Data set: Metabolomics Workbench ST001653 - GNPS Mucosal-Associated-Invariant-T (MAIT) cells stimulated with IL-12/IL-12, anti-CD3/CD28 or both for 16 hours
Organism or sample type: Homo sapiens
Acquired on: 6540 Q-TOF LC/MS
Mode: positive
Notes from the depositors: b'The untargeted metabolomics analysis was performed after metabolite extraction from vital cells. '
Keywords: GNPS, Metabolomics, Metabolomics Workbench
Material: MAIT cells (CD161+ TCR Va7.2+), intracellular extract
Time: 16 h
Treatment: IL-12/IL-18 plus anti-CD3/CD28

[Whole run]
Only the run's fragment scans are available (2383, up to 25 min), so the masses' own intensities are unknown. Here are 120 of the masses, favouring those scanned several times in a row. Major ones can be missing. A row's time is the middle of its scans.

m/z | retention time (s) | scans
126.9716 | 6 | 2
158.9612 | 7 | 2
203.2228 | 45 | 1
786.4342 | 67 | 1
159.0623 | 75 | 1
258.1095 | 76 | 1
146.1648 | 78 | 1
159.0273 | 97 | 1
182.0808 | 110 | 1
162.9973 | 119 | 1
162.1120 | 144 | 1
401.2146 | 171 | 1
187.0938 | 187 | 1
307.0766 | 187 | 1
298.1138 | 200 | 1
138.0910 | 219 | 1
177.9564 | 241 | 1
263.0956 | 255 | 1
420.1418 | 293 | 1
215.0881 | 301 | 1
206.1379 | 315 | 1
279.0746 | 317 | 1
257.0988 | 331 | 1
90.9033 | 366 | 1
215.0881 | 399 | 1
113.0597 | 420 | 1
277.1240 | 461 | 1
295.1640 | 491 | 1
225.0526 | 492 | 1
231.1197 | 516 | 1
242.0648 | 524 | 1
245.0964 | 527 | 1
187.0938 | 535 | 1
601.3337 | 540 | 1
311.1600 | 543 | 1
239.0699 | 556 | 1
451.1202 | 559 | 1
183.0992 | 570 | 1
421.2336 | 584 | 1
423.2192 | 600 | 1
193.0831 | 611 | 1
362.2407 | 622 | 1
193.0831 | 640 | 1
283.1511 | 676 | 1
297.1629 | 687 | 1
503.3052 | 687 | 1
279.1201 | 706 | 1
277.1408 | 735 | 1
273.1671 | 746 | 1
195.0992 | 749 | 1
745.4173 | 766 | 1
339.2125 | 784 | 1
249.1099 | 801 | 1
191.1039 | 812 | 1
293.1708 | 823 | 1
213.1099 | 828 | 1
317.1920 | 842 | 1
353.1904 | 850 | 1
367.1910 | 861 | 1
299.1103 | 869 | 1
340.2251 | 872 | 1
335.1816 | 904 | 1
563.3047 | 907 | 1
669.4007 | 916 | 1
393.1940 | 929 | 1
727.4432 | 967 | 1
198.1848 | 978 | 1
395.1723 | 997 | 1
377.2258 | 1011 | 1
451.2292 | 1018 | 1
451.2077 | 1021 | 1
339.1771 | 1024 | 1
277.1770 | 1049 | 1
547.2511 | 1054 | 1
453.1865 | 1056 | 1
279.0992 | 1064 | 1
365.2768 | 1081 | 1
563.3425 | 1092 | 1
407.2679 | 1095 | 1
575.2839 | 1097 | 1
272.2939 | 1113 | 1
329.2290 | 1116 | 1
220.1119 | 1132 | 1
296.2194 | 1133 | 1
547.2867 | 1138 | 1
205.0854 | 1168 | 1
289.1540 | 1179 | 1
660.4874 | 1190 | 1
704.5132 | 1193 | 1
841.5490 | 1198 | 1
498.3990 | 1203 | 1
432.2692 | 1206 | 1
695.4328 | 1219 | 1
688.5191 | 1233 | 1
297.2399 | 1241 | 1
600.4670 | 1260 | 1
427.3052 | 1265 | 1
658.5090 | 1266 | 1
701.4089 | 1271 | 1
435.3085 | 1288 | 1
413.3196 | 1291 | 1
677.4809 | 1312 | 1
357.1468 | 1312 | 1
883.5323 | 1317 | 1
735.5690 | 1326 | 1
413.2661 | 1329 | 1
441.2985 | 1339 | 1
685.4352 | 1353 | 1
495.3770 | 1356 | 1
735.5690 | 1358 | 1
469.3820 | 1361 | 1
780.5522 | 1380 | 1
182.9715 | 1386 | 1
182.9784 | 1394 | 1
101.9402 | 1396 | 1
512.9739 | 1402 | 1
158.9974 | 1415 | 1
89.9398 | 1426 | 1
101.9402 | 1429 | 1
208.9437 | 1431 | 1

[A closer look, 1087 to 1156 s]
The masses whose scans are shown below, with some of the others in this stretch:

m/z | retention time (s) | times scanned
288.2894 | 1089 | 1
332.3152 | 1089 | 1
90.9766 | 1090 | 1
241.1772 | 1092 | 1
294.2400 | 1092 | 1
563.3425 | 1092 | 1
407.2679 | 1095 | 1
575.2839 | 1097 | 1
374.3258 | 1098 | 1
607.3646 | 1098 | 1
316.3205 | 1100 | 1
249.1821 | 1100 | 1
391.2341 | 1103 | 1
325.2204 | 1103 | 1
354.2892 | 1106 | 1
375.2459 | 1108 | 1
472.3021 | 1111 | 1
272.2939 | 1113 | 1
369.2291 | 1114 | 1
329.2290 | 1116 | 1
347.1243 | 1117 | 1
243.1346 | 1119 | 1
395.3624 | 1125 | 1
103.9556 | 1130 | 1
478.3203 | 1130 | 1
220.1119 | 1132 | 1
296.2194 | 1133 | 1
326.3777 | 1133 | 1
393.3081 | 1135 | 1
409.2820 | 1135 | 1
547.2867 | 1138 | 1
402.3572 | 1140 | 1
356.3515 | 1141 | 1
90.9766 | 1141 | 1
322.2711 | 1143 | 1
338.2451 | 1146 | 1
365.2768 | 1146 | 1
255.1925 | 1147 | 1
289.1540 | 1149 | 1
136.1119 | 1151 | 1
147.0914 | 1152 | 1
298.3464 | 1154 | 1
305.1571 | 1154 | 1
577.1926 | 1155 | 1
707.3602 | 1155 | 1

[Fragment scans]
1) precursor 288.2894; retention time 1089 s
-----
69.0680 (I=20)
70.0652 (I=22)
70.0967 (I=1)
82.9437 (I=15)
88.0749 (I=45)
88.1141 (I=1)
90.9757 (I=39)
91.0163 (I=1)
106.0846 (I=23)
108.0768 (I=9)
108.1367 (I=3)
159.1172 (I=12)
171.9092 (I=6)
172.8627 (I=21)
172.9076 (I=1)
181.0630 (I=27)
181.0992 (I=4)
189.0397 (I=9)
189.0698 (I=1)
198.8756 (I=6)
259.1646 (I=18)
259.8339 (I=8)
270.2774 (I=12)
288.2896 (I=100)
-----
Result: Composition C17H38NO2+; not identified further.

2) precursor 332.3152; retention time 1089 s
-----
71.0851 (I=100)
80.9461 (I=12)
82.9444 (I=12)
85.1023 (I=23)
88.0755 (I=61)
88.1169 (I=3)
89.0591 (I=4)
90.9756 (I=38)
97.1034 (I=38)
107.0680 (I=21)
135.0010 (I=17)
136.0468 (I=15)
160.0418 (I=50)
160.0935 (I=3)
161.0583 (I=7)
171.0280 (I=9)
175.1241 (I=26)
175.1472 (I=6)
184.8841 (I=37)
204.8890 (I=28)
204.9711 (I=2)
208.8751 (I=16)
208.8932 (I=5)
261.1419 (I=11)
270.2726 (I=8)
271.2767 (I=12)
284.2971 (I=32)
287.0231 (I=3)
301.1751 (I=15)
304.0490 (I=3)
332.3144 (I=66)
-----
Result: Ion formula probably C19H42NO3+. Much of the strong signal is not assigned to this ion.

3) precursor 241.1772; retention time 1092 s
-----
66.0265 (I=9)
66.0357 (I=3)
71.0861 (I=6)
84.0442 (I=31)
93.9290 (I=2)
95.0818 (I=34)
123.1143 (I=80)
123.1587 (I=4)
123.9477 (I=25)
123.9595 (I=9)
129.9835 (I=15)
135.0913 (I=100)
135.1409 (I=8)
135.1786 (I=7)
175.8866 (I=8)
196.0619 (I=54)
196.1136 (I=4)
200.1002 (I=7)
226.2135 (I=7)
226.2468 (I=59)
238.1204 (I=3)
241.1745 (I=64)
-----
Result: Small ions: 71.0861 C5H11+.

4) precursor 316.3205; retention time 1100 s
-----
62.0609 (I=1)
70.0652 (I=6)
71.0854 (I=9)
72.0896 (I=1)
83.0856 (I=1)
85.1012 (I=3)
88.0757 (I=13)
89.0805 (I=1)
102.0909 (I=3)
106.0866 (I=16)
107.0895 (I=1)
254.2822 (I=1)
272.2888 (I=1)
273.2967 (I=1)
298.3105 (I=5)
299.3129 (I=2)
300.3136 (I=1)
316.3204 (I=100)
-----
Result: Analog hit: 2,2'-(Tetradecylimino)diethanol | CCCCCCCCCCCCCCN(CCO)CCO | [M+H]+ | delta +14.0157 | +CH2. Formula C19H41NO2, [M+H]+. Suggests one more CH2 (methylated form or homolog). The scaffold is a hypothesis.
Peaks:
- m/z 62.0609 C2H8NO+
- m/z 70.0652 C4H8N+
- m/z 71.0854 C5H11+
- m/z 83.0856 C6H11+
- m/z 85.1012 C6H13+
- m/z 88.0757 C4H10NO+
- m/z 102.0909 C5H12NO+
- m/z 106.0866 C4H12NO2+
- m/z 298.3105 C19H40NO+ loss of H2O
- m/z 316.3204 C19H42NO2+ (precursor)

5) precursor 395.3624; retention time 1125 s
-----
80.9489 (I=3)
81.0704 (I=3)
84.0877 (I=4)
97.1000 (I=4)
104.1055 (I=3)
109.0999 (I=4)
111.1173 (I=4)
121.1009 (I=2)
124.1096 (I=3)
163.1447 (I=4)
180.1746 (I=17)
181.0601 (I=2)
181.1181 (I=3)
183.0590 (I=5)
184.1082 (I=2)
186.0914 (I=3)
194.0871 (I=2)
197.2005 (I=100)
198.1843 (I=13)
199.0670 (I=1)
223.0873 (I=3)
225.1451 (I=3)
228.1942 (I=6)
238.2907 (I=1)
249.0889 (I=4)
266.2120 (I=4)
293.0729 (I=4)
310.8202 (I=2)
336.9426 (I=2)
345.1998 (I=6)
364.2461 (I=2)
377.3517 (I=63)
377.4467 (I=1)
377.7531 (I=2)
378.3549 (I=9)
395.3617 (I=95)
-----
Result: Ion formula probably C24H47N2O2+. Estimated probability 0.78.
Peaks:
- m/z 180.1746 C12H22N+
- m/z 197.2005 C12H25N2+ loss of C12H22O2
- m/z 198.1843 C12H24NO+ loss of C12H23NO
- m/z 228.1942 C13H26NO2+ loss of C11H21N
- m/z 377.3517 C24H45N2O+ loss of H2O
- m/z 395.3617 C24H47N2O2+ (precursor)

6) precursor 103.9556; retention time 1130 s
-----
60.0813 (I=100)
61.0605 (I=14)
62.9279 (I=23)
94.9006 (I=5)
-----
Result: Likely inorganic or metal-containing ion. This scan alone may not settle the call. Estimated probability 0.74.

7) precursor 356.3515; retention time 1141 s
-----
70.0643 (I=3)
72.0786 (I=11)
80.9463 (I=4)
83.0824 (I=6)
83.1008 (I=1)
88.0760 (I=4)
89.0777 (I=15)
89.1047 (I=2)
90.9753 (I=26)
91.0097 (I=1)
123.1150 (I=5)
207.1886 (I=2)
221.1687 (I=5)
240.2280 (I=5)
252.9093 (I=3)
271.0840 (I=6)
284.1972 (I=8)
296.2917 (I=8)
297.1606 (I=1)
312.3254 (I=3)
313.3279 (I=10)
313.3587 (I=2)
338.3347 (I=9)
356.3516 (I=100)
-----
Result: Ion formula probably C22H46NO2+. This scan alone may not settle the call.

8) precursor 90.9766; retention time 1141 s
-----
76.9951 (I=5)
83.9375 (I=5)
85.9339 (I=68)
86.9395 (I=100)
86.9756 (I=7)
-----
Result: Likely salt cluster ion. Estimated probability 0.65.

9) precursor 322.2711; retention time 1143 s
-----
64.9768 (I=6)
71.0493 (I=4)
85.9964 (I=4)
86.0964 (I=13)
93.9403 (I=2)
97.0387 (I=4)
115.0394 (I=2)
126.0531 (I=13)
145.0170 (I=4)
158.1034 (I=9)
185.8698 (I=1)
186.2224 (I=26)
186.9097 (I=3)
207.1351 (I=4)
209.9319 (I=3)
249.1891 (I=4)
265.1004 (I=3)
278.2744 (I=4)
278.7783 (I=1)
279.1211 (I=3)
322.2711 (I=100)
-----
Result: Composition C18H37NNaO2+; not identified further. Another ion of the same compound would help confirm this. Estimated probability 0.92.
Peaks:
- m/z 71.0493 C4H7O+
- m/z 86.0964 C5H12N+
- m/z 126.0531 C4H9NNaO2+ loss of C14H28
- m/z 186.2224 C12H28N+ loss of C6H9NaO2
- m/z 207.1351 C11H20NaO2+ loss of C7H17N
- m/z 322.2711 C18H37NNaO2+ (precursor)

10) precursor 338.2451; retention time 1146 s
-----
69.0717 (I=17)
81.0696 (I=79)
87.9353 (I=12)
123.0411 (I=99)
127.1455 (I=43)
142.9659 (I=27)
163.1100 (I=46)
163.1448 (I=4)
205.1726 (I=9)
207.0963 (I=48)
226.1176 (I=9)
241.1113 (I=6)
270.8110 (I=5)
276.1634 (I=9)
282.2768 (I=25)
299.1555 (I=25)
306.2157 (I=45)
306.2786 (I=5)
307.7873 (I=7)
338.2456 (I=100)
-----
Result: Ion formula probably C18H37KNO2+. Another ion of the same compound would help confirm this. Much of the strong signal is not assigned to this ion.

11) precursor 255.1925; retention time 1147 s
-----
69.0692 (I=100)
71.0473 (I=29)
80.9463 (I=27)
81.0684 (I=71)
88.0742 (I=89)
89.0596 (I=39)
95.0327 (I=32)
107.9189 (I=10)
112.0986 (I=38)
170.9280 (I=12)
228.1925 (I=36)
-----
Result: Small ions: 89.0596 C4H9O2+. Possible markers: 89.0596 (polyethylene glycol unit).

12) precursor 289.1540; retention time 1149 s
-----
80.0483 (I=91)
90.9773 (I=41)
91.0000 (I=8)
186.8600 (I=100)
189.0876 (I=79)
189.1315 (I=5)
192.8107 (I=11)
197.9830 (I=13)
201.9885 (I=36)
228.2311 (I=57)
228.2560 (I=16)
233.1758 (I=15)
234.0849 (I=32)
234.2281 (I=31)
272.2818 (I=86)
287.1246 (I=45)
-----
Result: Ion formula probably C12H27NaO4P+. This scan alone may not settle the call. Much of the strong signal is not assigned to this ion.

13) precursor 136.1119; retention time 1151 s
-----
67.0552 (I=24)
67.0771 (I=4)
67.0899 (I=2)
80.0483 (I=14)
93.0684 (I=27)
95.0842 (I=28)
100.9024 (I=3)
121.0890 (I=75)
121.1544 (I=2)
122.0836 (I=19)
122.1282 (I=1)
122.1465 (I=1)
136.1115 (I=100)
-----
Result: Composition C9H14N+; not identified further. This scan alone may not settle the call.

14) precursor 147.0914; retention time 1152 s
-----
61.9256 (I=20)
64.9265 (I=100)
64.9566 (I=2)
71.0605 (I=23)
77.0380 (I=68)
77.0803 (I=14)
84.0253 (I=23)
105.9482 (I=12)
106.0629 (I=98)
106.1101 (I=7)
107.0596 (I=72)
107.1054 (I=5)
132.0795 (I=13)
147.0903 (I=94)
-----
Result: Ion formula probably C9H11N2+. This scan alone may not settle the call.

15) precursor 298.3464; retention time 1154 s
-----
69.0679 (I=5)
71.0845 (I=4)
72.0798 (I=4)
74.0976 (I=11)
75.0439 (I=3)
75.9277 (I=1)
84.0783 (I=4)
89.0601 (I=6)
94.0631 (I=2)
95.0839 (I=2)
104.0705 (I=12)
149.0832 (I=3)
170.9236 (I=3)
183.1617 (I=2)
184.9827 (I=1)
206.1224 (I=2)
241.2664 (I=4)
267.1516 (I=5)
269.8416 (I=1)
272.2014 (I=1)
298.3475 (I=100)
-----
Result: Ion formula probably C20H44N+.

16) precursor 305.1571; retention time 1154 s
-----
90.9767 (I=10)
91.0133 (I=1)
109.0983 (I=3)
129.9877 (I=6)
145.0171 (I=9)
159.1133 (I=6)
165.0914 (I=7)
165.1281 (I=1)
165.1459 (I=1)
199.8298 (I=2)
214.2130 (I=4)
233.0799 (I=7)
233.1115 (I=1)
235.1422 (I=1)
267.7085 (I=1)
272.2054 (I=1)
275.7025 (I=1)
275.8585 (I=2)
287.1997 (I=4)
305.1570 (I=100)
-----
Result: Small ions: 165.1281 C11H17O+, 165.0914 C10H13O2+.

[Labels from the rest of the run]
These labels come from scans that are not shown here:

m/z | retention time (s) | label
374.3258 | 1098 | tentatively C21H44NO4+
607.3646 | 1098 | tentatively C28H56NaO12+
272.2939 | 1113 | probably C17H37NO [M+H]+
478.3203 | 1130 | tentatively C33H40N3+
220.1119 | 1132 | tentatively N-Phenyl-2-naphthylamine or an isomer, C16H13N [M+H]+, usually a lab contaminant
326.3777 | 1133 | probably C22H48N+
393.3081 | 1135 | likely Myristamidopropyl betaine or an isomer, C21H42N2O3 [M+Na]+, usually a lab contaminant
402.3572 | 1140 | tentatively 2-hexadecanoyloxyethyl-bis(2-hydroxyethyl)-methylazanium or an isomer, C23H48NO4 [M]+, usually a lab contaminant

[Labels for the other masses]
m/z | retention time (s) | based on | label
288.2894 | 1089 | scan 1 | probably C17H38NO2+
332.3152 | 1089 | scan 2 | tentatively C19H42NO3+ (the spectrum may be mixed)
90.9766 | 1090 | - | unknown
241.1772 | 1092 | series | likely an ethoxylated polymer, one of a series 44.026 Da apart in neutral mass
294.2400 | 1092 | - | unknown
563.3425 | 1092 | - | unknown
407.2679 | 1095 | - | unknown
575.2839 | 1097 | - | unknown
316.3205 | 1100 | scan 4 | probably C19H41NO2 [M+H]+
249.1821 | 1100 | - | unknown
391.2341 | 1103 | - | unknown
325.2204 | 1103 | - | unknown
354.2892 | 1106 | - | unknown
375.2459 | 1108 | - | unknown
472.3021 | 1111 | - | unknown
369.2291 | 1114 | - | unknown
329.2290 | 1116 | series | likely an ethoxylated polymer, one of a series 44.026 Da apart in neutral mass
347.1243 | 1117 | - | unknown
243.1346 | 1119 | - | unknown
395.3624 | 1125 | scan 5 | tentatively C24H47N2O2+
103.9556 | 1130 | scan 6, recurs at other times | probably an inorganic or metal-containing ion (perhaps background, or a peak's tail)
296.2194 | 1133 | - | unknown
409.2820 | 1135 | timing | probably [M+K]+ of the molecule that gives 393.3081 (likely Myristamidopropyl betaine or an isomer), usually a lab contaminant
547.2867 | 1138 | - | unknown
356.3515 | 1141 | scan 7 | tentatively C22H46NO2+
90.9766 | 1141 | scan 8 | probably a salt cluster ion
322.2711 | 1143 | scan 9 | probably C18H37NNaO2+
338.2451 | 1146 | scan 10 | tentatively C18H37KNO2+ (the spectrum may be mixed)
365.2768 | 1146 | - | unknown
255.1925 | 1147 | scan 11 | unknown
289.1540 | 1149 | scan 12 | tentatively C12H27NaO4P+ (the spectrum may be mixed)
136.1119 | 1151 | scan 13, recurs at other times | probably C9H14N+ (perhaps background, or a peak's tail)
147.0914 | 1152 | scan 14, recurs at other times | tentatively C9H11N2+ (perhaps background, or a peak's tail)
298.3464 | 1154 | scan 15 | tentatively C20H44N+
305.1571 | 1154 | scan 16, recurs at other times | unknown (perhaps background, or a peak's tail)
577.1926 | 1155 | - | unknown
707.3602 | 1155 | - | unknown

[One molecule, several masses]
- At 1135 s, 2 masses probably come from one molecule, likely Myristamidopropyl betaine or an isomer (C21H42N2O3), usually a lab contaminant: 393.3081 [M+Na]+ and 409.2820 [M+K]+.